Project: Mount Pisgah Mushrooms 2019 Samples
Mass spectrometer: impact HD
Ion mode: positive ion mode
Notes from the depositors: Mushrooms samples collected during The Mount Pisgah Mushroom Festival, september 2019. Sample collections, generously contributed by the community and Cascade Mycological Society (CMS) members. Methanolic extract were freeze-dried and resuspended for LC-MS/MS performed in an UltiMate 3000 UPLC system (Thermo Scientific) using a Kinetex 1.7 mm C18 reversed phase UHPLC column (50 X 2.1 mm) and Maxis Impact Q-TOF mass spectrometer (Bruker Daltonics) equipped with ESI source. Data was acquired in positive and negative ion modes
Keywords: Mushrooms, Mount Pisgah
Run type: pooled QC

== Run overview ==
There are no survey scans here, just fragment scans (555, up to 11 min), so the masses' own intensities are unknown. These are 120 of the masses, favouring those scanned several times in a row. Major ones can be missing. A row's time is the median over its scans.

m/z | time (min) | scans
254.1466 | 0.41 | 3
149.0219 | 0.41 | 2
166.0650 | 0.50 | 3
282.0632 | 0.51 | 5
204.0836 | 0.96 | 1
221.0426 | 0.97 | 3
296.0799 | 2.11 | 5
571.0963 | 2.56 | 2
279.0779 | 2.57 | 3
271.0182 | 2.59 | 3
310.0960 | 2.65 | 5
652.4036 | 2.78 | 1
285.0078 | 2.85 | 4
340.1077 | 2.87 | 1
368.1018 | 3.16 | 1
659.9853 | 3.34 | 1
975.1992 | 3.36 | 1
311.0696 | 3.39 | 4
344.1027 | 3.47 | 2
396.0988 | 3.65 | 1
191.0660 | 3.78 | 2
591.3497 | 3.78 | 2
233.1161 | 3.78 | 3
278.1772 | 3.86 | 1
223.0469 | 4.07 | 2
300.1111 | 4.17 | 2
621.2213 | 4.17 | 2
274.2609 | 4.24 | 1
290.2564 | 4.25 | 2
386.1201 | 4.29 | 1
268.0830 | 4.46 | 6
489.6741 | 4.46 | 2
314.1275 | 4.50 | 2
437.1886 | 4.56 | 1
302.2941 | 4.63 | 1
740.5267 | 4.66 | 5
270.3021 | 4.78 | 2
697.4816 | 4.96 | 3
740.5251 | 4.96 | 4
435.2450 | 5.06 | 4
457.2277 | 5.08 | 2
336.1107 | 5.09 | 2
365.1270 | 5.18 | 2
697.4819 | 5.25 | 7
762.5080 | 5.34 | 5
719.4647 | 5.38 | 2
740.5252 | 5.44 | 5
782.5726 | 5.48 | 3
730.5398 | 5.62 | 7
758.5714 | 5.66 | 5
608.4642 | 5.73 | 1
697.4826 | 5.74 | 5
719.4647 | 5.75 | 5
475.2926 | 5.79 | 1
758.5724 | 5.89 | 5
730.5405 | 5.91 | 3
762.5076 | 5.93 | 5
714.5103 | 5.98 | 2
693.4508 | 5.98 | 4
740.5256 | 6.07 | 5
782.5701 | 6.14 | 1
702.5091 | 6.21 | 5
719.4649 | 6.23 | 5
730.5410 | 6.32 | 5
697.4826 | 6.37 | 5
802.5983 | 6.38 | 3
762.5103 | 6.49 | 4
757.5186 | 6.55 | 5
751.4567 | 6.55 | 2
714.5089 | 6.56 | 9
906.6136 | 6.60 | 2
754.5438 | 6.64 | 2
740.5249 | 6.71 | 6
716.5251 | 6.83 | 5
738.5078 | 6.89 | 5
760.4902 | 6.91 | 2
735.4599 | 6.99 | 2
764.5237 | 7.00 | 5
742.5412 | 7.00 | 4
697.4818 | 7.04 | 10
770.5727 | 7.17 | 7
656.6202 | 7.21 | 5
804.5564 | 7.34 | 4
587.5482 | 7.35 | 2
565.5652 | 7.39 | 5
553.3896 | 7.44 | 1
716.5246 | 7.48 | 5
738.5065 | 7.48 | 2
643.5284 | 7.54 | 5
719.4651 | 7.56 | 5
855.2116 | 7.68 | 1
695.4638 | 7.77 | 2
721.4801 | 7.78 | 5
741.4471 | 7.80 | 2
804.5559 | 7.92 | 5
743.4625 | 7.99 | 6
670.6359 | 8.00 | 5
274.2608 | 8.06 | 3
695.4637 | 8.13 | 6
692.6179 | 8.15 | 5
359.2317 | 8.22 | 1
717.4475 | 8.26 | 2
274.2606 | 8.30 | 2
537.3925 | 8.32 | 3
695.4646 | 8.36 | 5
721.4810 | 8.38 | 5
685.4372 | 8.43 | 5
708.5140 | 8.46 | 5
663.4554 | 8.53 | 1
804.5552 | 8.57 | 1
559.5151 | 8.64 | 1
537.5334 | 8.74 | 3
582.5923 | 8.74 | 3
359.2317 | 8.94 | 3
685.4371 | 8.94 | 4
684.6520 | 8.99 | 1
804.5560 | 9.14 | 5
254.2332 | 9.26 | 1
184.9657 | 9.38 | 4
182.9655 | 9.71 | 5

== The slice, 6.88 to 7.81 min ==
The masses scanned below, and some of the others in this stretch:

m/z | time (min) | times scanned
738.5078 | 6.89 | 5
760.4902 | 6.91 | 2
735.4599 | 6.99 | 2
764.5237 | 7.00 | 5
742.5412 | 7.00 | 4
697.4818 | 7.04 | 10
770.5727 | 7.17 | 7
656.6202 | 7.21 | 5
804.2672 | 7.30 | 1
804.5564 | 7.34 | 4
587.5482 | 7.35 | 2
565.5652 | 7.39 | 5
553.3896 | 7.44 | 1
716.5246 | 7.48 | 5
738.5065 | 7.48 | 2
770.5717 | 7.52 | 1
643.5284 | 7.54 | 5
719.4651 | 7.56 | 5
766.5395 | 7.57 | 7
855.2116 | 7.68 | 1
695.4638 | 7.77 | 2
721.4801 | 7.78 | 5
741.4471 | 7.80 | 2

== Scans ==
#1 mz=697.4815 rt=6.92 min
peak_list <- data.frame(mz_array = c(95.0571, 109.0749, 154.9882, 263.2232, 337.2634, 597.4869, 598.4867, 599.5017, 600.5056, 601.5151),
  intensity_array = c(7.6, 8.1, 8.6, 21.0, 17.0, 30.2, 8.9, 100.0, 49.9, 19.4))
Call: Ion C39H70O8P+, likely [M+H]+ of C39H69O8P; structure open. Likely class: Glycerophospholipids.
Peak formulas, by exact mass: 599.5017: C39H67O4+ (loss of H3PO4); 597.4869: C39H65O4+

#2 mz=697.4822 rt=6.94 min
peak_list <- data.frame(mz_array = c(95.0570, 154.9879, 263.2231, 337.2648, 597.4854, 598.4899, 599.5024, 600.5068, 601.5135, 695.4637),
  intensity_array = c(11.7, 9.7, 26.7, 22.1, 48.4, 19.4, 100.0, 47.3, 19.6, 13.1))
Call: Ion C39H70O8P+, likely [M+H]+ of C39H69O8P; structure open. Likely class: Glycerophospholipids.
Peak formulas, by exact mass: 599.5024: C39H67O4+ (loss of H3PO4); 597.4854: C39H65O4+; 263.2231: C14H31O4+

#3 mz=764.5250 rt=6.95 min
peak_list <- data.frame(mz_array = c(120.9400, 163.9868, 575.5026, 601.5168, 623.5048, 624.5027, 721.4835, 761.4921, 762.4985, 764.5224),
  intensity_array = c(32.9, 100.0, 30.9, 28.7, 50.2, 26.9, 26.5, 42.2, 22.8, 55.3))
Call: A weak lead: PE 36:3, C41H76NO8P, [M+Na]+. Another ion of the same compound would help confirm this.

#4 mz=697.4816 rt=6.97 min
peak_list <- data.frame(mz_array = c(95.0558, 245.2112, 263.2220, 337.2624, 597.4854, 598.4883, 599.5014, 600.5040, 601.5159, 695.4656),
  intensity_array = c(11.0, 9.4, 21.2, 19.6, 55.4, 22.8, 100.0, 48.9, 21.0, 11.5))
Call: Ion C39H70O8P+, likely [M+H]+ of C39H69O8P; structure open. Likely class: Glycerophospholipids.
Peak formulas, by exact mass: 601.5159: C39H69O4+ (loss of HO4P); 599.5014: C39H67O4+ (loss of H3PO4); 597.4854: C39H65O4+; 263.2220: C14H31O4+; 245.2112: C14H29O3+

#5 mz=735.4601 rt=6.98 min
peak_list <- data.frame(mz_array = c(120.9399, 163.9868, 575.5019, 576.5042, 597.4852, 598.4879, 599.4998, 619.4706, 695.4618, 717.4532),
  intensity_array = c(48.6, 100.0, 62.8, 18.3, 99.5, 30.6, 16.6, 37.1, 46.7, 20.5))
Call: Best ion formula, uncertain: C39H69NaO9P+. A better scan would help confirm this.
Peak formulas, by exact mass: 599.4998: C37H68NaO4+; 597.4852: C37H66NaO4+

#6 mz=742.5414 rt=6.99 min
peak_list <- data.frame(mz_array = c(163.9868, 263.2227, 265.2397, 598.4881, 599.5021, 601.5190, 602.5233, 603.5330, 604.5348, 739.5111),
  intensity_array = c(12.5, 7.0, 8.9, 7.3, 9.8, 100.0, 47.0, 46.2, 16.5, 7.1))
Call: Elutes with scan 3, and together they fit one molecule, C41H76NO8P, as [M+Na]+ there and [M+H]+ here. Fragments are those of a phosphatidylethanolamine. Mass fits PE 36:3, C41H76NO8P, as [M+H]+. Only the total of carbons and double bonds is known.
Peak formulas, by exact mass: 603.5330: C39H71O4+; 601.5190: C39H69O4+; 599.5021: C39H67O4+; 263.2227: C14H31O4+

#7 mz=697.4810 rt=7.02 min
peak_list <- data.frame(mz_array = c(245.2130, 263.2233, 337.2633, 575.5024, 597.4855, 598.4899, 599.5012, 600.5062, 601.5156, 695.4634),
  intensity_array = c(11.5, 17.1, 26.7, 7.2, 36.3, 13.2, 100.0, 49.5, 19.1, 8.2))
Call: Ion C39H70O8P+, likely [M+H]+ of C39H69O8P; structure open.

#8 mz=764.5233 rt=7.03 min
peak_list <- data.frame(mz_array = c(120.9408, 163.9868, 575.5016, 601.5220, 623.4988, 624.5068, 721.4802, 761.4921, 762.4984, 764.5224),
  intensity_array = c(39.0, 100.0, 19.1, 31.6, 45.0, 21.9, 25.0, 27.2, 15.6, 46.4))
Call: Elutes with scan 6, and together they fit one molecule, C41H76NO8P, as [M+H]+ there and [M+Na]+ here. So this ion is probably C41H76NNaO8P+.
Peak formulas, by exact mass: 764.5224: C41H76NNaO8P+ precursor; 721.4802: C39H71NaO8P+ (loss of C2H5N); 624.5068: C35H72NNaO4P+; 623.4988: C39H68NaO4+; 601.5220: C39H69O4+

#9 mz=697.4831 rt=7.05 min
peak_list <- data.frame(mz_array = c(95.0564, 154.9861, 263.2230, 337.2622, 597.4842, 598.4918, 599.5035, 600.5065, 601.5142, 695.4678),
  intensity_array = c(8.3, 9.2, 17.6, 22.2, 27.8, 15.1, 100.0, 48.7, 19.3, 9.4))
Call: Ion C39H70O8P+, likely [M+H]+ of C39H69O8P; structure open.

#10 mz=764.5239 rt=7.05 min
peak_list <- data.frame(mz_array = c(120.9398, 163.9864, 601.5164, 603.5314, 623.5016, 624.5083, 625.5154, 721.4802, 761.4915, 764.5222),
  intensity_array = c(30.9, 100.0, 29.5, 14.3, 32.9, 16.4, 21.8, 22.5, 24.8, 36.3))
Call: Comes out with scan 6, and the two masses fit one molecule, C41H76NO8P, as [M+H]+ there and [M+Na]+ here. A weak lead: PE 36:3, C41H76NO8P, [M+Na]+. Another ion of the same compound would help confirm this.
Peak formulas, by exact mass: 764.5222: C41H76NNaO8P+ precursor; 721.4802: C39H71NaO8P+ (loss of C2H5N)

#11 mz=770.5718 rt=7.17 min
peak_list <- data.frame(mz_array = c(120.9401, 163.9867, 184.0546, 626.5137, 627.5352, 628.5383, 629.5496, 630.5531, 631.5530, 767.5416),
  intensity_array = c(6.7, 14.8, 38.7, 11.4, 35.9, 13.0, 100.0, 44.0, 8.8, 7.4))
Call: [M+H]+ of PE 38:3, C43H80NO8P (rule-based lipid annotation). Only the total of carbons and double bonds is known.
Peak formulas, by exact mass: 629.5496: C41H73O4+; 627.5352: C41H71O4+

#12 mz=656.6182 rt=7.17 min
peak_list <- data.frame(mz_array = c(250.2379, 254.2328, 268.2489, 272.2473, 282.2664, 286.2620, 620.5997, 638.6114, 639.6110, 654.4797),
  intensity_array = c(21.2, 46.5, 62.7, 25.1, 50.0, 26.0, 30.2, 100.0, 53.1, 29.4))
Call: Probably Cer 40:0;O4, C40H81NO5, as [M+H]+. Much of the strong signal is not assigned to this ion.

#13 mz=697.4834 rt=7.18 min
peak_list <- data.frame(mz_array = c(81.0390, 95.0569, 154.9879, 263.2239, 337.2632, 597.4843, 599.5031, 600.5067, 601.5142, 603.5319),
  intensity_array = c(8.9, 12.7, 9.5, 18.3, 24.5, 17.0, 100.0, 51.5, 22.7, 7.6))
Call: Ion C39H70O8P+, likely [M+H]+ of C39H69O8P; structure open.

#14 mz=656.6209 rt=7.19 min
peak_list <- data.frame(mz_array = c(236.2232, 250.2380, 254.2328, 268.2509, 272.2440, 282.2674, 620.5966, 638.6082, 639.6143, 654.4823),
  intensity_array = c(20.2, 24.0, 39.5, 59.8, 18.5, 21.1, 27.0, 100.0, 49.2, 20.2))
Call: Probably Cer 40:0;O4, C40H81NO5, as [M+H]+. Much of the strong signal is not assigned to this ion.

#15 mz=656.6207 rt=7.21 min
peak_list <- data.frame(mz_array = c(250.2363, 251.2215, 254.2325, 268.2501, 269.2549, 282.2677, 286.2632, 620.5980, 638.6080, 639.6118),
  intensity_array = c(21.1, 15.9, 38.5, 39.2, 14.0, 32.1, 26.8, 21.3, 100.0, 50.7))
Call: [M+H]+ of Cer 40:0;O4, C40H81NO5.

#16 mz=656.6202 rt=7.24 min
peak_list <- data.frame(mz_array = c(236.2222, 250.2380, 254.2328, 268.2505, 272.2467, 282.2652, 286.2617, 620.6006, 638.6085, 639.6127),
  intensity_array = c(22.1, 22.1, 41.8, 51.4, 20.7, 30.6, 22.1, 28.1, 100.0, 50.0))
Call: [M+H]+ of Cer 40:0;O4, C40H81NO5. Much of the strong signal is not assigned to this ion.

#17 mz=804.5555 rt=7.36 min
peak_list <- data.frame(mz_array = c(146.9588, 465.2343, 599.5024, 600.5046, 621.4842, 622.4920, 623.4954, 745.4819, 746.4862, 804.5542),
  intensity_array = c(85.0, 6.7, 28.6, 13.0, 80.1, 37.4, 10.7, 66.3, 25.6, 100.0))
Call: Best ion formula, uncertain: C44H80NNaO8P+. A better scan would help confirm this.
Peak formulas, by exact mass: 804.5542: C44H80NNaO8P+ precursor; 745.4819: C41H71NaO8P+ (loss of C3H9N); 622.4920: C35H70NNaO4P+

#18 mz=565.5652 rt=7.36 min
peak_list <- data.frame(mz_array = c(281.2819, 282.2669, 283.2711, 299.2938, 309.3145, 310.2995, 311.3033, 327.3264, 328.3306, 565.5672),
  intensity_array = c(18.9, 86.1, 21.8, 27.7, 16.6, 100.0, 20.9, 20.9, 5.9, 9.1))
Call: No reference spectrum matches. Candidate ion formulas, none certain: C36H73N2O2+, score 0.15.

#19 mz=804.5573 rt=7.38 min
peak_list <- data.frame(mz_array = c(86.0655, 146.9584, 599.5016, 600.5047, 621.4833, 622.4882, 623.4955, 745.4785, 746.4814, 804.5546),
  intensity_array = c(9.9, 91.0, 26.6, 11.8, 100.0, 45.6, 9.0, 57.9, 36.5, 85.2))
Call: A weak lead: PC 36:4, C44H80NO8P, [M+Na]+. A better scan would help confirm this.
Peak formulas, by exact mass: 804.5546: C44H80NNaO8P+ precursor; 745.4785: C41H71NaO8P+ (loss of C3H9N)

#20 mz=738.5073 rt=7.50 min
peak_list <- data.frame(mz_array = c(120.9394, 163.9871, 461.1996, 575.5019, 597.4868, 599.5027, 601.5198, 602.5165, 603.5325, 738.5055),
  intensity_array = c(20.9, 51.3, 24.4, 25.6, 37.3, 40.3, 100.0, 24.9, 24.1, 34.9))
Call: Ion C41H73NO8P+, likely [M+H]+ of C41H72NO8P; structure open. A better scan would help confirm this.
Peak formulas, by exact mass: 603.5325: C39H71O4+; 602.5165: C38H68NO4+; 601.5198: C39H69O4+; 599.5027: C39H67O4+; 597.4868: C39H65O4+; 575.5019: C37H67O4+

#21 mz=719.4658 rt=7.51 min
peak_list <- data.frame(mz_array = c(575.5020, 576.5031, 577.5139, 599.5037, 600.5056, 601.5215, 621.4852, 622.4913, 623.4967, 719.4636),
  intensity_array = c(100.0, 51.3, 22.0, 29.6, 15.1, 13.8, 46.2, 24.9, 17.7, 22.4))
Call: Best ion formula, uncertain: C39H69NaO8P+. Likely class: Glycerophospholipids. A better scan would help confirm this.
Peak formulas, by exact mass: 719.4636: C39H69NaO8P+ precursor; 622.4913: C39H67NaO4+•; 621.4852: C39H66NaO4+ (loss of H3PO4); 599.5037: C37H68NaO4+

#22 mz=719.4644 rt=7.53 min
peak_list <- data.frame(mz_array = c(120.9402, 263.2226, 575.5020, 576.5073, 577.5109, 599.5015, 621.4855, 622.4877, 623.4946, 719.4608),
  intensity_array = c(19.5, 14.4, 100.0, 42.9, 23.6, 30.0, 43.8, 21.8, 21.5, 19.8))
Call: Best ion formula, uncertain: C39H69NaO8P+. A better scan would help confirm this.

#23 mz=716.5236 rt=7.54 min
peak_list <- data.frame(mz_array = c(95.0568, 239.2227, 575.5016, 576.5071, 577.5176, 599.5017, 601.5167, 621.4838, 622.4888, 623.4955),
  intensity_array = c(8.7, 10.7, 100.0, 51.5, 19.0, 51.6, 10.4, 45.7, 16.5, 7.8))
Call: PE 34:2, C39H74NO8P, [M+H]+; phosphatidylethanolamine by its class-specific fragments. Sum composition; the individual chains are not resolved.
Peak formulas, by exact mass: 621.4838: C34H70O7P+ (loss of C5H5NO); 577.5176: C37H69O4+; 575.5016: C37H67O4+

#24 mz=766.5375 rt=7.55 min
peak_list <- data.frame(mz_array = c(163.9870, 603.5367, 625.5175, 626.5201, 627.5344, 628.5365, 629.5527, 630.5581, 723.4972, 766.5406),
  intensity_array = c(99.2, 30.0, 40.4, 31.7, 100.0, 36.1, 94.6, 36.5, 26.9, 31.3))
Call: A weak lead: PE 38:5, C43H76NO8P, [M+H]+.
Peak formulas, by exact mass: 766.5406: C43H77NO8P+ precursor; 723.4972: C41H72O8P+ (loss of C2H5N); 629.5527: C41H73O4+; 627.5344: C41H71O4+; 603.5367: C39H71O4+

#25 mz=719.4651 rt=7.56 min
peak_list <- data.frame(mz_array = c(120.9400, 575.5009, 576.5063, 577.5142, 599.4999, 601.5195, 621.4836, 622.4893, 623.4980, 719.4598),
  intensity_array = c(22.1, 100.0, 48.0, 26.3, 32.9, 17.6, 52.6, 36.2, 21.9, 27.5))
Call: Best ion formula, uncertain: C39H69NaO8P+. A better scan would help confirm this.

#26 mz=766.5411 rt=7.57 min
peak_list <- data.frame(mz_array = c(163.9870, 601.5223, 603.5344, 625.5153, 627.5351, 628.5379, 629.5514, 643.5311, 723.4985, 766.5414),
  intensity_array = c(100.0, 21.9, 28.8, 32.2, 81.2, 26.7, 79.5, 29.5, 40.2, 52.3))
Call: A weak lead: PE 38:5, C43H76NO8P, [M+H]+.
Peak formulas, by exact mass: 766.5414: C43H77NO8P+ precursor; 723.4985: C41H72O8P+ (loss of C2H5N); 643.5311: C41H71O5+; 629.5514: C41H73O4+; 627.5351: C41H71O4+; 603.5344: C39H71O4+

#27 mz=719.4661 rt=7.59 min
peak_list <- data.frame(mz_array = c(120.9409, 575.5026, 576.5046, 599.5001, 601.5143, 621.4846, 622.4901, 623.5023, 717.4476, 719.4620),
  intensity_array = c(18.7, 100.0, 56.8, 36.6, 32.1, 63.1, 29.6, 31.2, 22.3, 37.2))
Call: Probably PA 36:4, C39H69O8P, as [M+Na]+. A better scan would help confirm this.
Peak formulas, by exact mass: 719.4620: C39H69NaO8P+ precursor; 623.5023: C39H68NaO4+ (loss of HO4P); 621.4846: C39H66NaO4+ (loss of H3PO4); 599.5001: C37H68NaO4+

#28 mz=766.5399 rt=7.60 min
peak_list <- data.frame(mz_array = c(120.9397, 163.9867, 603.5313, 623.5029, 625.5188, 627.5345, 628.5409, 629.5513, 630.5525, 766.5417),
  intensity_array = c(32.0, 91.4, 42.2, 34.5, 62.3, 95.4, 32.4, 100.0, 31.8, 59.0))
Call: A weak lead: PE 38:5, C43H76NO8P, [M+H]+.
Peak formulas, by exact mass: 766.5417: C43H77NO8P+ precursor; 629.5513: C41H73O4+; 627.5345: C41H71O4+; 625.5188: C41H69O4+

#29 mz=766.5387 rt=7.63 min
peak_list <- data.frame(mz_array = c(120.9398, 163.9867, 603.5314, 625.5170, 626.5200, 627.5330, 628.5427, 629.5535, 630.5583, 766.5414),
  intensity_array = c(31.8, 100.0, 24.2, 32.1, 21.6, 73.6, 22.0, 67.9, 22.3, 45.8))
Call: A weak lead: PE 38:5, C43H76NO8P, [M+H]+.
Peak formulas, by exact mass: 766.5414: C43H77NO8P+ precursor; 629.5535: C41H73O4+; 627.5330: C41H71O4+; 603.5314: C39H71O4+

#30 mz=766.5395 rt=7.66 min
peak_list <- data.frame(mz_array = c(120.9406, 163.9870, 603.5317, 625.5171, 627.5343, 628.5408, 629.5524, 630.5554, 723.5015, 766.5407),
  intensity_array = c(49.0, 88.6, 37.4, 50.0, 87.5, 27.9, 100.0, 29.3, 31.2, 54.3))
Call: A weak lead: PE 38:5, C43H76NO8P, [M+H]+.
Peak formulas, by exact mass: 766.5407: C43H77NO8P+ precursor; 629.5524: C41H73O4+; 627.5343: C41H71O4+; 603.5317: C39H71O4+

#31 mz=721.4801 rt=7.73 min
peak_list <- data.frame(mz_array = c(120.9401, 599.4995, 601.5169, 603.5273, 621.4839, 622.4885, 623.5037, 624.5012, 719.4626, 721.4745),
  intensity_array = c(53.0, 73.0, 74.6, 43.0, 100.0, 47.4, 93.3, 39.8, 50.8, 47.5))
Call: Best ion formula, uncertain: C39H71NaO8P+.
Peak formulas, by exact mass: 721.4745: C39H71NaO8P+ precursor; 623.5037: C39H68NaO4+ (loss of H3PO4); 601.5169: C37H70NaO4+; 599.4995: C37H68NaO4+

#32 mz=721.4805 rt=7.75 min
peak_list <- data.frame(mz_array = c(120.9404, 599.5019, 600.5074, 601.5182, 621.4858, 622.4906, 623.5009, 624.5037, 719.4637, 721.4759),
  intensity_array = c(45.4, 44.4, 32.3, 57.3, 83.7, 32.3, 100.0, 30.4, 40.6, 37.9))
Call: Best ion formula, uncertain: C39H71NaO8P+.

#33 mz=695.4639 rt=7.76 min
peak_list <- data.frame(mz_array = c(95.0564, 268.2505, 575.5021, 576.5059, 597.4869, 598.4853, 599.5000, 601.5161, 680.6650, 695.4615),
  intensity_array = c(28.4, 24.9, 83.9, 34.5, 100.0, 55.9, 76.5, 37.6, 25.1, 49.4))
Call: Ion formula C37H69NaO8P+; adduct and structure open. A better scan would help confirm this.

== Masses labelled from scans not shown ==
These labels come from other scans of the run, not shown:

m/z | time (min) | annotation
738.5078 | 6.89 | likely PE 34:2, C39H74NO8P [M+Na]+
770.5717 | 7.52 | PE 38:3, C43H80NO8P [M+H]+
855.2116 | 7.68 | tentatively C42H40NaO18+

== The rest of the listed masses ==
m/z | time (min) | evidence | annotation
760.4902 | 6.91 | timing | probably [M+2Na-H]+ of the molecule that gives 738.5078 (likely PE 34:2)
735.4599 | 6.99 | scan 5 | tentatively C39H69NaO9P+
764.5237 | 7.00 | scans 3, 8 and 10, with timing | probably [M+Na]+ of the molecule that gives 742.5412 (PE 36:3)
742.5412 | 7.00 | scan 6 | PE 36:3, C41H76NO8P [M+H]+
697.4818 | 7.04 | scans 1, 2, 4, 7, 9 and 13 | probably C39H69O8P [M+H]+
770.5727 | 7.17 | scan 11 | PE 38:3, C43H80NO8P [M+H]+
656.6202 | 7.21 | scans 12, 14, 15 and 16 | likely Cer 40:0;O4, C40H81NO5 [M+H]+ (the spectrum may be mixed)
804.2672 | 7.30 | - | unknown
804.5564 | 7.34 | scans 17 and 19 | tentatively PC 36:4, C44H80NO8P [M+Na]+
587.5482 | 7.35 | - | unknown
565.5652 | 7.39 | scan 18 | unknown
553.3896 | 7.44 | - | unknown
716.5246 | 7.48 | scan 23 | PE 34:2, C39H74NO8P [M+H]+
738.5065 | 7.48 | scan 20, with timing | probably C41H72NO8P [M+H]+, though it may just be [M+Na]+ of the molecule that gives 716.5246 (PE 34:2)
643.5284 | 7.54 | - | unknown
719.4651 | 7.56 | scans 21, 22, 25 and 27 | likely PA 36:4, C39H69O8P [M+Na]+
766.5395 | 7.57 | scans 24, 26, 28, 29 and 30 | tentatively PE 38:5, C43H76NO8P [M+H]+
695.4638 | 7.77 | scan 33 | probably C37H69NaO8P+
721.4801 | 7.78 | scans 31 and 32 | tentatively C39H71NaO8P+
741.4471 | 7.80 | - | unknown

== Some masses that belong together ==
- At 6.89 min, 2 masses probably come from one molecule, likely PE 34:2 (C39H74NO8P): 738.5078 [M+Na]+ and 760.4902 [M+2Na-H]+.
- At 7.00 min, 2 masses probably come from one molecule, PE 36:3 (C41H76NO8P): 742.5412 [M+H]+ and 764.5237 [M+Na]+.